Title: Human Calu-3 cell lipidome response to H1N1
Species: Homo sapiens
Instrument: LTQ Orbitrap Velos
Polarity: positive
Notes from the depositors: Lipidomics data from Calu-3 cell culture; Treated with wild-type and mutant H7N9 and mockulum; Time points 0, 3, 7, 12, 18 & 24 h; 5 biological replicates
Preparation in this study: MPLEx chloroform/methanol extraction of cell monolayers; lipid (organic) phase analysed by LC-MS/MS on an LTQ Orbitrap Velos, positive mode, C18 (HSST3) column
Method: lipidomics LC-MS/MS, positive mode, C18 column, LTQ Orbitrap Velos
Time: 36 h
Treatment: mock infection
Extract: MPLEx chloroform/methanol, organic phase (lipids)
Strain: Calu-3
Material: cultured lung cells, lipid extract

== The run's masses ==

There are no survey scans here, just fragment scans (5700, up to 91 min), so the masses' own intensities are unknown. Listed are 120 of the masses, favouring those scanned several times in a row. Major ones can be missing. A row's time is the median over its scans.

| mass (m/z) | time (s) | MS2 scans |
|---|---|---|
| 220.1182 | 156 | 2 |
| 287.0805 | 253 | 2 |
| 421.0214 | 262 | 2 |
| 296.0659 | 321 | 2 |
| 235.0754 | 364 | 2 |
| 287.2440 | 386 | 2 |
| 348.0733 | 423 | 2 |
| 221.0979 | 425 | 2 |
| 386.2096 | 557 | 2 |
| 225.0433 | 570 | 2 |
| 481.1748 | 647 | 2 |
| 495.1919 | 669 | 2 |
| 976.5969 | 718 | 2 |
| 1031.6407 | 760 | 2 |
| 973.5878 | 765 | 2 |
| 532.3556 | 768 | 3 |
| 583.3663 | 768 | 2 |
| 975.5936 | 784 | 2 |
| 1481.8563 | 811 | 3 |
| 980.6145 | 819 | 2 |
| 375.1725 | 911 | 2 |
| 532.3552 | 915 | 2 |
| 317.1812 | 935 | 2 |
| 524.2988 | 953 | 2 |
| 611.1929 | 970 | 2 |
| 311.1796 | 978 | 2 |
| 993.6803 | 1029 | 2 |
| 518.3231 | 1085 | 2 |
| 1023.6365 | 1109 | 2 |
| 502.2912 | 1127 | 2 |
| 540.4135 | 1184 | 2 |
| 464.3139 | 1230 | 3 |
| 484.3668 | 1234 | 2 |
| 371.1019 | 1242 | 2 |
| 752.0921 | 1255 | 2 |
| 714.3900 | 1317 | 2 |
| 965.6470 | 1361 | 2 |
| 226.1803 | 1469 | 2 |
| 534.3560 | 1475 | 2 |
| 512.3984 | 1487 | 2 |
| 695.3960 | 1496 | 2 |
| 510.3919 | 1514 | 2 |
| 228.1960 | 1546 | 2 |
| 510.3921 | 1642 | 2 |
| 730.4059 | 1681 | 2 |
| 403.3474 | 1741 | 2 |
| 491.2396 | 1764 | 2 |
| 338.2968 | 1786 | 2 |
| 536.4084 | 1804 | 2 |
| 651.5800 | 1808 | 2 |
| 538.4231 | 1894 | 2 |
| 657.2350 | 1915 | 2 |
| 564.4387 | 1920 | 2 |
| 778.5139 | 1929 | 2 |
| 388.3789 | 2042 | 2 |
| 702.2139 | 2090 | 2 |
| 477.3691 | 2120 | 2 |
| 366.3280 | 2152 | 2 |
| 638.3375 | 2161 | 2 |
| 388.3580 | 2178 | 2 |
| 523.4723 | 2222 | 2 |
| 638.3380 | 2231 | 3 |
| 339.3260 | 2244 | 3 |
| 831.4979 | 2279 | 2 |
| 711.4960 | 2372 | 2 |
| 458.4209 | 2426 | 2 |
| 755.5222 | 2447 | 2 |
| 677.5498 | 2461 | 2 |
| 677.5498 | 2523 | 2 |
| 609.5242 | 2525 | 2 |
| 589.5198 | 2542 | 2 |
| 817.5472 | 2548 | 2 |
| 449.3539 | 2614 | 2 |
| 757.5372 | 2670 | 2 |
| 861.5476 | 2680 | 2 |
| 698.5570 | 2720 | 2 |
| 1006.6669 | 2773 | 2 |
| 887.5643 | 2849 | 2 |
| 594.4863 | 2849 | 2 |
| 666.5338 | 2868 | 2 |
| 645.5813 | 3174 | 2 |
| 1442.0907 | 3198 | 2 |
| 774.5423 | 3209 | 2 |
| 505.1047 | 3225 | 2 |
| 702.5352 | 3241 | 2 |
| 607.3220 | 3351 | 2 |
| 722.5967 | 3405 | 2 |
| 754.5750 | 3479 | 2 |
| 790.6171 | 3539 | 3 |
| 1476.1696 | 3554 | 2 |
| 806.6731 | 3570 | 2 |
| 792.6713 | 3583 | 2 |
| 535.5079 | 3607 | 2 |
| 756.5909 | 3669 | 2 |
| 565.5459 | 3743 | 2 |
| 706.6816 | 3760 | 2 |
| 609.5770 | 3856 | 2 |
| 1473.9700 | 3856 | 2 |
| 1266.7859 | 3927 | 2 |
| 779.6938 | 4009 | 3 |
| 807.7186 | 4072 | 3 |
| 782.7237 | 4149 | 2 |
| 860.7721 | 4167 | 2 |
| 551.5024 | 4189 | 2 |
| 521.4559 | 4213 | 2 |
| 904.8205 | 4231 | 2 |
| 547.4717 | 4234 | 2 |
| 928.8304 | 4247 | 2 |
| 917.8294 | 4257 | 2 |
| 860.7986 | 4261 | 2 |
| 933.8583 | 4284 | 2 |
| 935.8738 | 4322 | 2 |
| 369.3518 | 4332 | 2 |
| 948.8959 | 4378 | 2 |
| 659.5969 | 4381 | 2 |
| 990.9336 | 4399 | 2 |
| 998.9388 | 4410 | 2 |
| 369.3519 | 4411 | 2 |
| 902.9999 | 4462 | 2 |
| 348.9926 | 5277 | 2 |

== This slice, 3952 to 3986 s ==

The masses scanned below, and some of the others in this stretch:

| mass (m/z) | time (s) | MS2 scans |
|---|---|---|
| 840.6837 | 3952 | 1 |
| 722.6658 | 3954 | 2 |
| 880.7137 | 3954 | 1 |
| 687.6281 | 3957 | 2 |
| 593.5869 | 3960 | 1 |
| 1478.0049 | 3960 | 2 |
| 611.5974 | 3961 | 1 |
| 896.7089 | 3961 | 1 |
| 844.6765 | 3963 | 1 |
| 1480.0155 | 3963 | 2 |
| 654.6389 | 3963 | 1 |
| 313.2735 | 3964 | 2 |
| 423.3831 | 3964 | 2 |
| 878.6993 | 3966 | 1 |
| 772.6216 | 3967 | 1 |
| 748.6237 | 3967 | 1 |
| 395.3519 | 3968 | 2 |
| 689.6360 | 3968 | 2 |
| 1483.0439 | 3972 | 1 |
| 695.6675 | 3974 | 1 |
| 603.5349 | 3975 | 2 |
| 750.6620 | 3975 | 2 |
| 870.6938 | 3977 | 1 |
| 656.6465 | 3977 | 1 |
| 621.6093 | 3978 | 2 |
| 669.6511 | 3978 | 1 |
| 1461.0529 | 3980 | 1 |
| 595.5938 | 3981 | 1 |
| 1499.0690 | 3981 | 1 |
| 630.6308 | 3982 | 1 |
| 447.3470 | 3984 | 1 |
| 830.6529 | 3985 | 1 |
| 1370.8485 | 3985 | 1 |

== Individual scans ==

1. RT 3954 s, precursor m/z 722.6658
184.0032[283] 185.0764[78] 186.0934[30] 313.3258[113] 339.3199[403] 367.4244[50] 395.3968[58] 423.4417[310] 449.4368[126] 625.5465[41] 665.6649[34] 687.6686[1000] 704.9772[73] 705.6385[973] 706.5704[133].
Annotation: Tentative composition C45H88NO5+.

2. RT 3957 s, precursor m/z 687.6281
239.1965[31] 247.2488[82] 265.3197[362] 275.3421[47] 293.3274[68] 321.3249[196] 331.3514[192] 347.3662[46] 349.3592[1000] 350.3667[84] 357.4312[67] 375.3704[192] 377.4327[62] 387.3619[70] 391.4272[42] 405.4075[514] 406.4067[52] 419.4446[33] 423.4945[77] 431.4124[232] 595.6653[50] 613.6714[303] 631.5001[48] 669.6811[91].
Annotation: The ion is C45H83O4+. This scan alone may not settle the call.

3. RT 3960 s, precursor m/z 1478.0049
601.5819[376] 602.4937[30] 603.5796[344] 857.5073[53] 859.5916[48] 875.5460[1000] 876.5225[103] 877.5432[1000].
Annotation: Tentative composition C81H148NaO17P2+. This scan alone may not settle the call. Some main peaks are unassigned, so the spectrum may be mixed.

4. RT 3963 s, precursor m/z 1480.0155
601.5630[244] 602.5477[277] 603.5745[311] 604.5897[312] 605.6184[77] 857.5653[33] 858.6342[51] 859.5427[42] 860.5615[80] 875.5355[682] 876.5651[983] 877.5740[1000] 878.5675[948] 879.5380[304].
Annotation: Tentative composition C81H148NaO17P2+. What was isolated is the M+2 isotope of that ion.

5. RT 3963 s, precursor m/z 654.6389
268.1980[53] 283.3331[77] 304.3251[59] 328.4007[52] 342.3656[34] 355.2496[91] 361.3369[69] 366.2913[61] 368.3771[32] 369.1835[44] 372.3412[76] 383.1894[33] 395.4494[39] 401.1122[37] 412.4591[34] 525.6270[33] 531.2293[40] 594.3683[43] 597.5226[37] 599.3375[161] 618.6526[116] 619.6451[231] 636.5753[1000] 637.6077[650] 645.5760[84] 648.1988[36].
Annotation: Tentative composition C41H84NO4+. This scan alone may not settle the call.

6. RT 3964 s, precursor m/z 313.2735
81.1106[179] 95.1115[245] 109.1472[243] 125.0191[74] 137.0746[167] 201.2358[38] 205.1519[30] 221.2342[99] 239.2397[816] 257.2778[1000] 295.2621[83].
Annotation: The ion is C19H37O3+. This scan alone may not settle the call. Some main peaks are unassigned, so the spectrum may be mixed.

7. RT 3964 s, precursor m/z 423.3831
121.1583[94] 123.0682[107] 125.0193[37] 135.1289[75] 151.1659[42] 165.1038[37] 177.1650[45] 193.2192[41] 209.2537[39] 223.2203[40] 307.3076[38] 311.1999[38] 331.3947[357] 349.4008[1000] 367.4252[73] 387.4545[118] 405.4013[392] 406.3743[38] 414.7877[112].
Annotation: The ion is C27H51O3+. This scan alone may not settle the call.

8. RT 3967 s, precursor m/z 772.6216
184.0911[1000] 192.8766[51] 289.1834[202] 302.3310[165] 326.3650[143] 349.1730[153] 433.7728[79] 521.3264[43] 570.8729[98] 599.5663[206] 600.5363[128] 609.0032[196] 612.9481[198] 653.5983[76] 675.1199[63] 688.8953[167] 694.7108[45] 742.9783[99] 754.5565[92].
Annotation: Tentative composition C44H87NO7P+.

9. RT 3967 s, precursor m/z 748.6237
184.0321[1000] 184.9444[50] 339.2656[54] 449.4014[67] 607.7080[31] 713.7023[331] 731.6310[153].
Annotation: Tentative composition C42H87NO7P+. This scan alone may not settle the call.

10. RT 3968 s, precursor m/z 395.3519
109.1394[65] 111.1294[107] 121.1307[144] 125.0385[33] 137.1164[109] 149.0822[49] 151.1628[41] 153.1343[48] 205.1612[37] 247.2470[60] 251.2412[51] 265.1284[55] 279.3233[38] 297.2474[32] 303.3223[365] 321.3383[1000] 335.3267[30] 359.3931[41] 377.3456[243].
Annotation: The ion is C25H47O3+. This scan alone may not settle the call.

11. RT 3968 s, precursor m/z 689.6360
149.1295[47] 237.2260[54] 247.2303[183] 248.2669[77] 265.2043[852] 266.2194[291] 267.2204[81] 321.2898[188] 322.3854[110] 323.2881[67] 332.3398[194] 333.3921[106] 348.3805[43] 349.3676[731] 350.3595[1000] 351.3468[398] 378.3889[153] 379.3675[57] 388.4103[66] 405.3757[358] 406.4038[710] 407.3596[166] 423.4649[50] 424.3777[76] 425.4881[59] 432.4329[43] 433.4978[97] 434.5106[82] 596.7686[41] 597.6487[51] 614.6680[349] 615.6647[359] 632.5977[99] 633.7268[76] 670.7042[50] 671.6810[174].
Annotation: Tentative composition C45H83O4+. What was isolated is the M+2 isotope of that ion.

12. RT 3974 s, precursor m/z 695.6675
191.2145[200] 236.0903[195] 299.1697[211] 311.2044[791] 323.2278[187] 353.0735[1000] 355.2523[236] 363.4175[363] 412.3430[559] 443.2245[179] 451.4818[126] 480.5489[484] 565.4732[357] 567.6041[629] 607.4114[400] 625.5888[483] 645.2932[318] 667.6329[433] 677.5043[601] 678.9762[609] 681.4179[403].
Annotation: Tentative composition C43H87N2O4+. This scan alone may not settle the call.

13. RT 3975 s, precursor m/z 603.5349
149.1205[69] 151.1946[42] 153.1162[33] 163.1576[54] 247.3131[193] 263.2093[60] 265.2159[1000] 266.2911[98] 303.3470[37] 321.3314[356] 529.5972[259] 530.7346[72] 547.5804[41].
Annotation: Tentative composition C39H71O4+. Confidence 0.66.
Annotated peaks:
  265.2159 = C17H29O2+

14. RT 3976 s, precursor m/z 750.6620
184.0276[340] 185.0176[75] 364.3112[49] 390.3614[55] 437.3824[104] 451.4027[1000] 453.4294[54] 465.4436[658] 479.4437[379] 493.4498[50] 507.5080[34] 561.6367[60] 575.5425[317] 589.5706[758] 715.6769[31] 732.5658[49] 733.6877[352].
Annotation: Tentative composition C46H88NO6+. Confidence 0.77.
Annotated peaks:
  453.4294 = C29H57O3+
  479.4437 = C31H59O3+
  575.5425 = C38H71O3+
  589.5706 = C43H73+

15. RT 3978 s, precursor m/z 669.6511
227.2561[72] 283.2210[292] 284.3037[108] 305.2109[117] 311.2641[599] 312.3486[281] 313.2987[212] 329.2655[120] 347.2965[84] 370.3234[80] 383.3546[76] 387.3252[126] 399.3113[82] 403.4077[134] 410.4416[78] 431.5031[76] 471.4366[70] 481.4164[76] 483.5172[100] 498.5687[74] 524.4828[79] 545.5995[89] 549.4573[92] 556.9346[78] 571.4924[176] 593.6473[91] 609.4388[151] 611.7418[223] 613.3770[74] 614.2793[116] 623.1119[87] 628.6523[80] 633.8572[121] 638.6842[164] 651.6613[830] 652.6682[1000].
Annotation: Tentative composition C41H85N2O4+. Another ion of the same compound would help confirm this.

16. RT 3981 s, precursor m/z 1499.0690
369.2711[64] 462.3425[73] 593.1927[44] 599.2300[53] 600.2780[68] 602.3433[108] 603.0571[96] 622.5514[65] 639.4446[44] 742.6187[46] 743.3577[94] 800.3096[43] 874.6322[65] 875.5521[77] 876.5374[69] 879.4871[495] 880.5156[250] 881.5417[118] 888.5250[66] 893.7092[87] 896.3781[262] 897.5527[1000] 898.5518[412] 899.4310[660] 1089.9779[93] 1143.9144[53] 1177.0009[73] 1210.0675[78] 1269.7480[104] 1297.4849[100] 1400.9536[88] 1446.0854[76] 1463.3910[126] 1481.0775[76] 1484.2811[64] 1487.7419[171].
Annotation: Tentative composition C83H154NO17P2+. Some main peaks are unassigned, so the spectrum may be mixed.

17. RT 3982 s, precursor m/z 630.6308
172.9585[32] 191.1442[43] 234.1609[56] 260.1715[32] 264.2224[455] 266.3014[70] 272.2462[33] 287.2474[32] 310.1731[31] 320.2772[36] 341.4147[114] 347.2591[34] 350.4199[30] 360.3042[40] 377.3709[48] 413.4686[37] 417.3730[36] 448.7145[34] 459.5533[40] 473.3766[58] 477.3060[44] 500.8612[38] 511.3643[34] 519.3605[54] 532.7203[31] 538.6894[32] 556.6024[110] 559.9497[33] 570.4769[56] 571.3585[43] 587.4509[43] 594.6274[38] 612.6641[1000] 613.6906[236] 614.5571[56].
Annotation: Tentative composition C39H82NO4+. What was isolated is the M+2 isotope of that ion.

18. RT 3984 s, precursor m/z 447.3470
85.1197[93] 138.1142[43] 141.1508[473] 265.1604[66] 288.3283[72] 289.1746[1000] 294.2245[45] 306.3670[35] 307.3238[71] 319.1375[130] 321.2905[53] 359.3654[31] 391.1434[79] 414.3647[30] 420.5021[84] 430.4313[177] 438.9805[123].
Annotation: Tentative composition C28H47O4+. Some main peaks are unassigned, so the spectrum may be mixed.

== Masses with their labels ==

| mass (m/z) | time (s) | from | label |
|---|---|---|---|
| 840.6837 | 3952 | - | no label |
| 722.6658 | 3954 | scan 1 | tentatively C45H88NO5+ |
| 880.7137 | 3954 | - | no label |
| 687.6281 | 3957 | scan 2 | probably C45H83O4+ |
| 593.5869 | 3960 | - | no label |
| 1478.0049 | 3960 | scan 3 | tentatively C81H148NaO17P2+ (the spectrum may be mixed) |
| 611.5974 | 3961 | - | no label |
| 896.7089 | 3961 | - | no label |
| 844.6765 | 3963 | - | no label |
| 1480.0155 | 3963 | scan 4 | perhaps an isotope peak of C81H148NaO17P2+ |
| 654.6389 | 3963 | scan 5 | tentatively C41H84NO4+ |
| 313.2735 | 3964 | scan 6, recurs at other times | probably C19H37O3+ (the spectrum may be mixed) (perhaps background, or a peak's tail) |
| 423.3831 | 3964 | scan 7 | probably C27H51O3+ |
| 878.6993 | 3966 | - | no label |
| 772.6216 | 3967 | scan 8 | tentatively C44H87NO7P+ |
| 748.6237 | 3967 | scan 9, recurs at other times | tentatively C42H87NO7P+ (perhaps background, or a peak's tail) |
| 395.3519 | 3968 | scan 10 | probably C25H47O3+ |
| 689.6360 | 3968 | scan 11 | perhaps an isotope peak of C45H83O4+ |
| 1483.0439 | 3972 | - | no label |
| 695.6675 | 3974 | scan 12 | tentatively C43H87N2O4+ |
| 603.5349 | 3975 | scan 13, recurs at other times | tentatively C39H71O4+ (perhaps background, or a peak's tail) |
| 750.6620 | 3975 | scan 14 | tentatively C46H88NO6+ |
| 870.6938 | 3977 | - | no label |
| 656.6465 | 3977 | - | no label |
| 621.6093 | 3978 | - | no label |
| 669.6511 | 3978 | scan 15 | tentatively C41H85N2O4+ |
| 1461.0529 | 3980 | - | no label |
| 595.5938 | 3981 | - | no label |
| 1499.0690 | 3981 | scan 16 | tentatively C83H154NO17P2+ (the spectrum may be mixed) |
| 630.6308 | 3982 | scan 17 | perhaps an isotope peak of C39H82NO4+ |
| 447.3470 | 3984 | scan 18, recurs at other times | tentatively C28H47O4+ (the spectrum may be mixed) (perhaps background, or a peak's tail) |
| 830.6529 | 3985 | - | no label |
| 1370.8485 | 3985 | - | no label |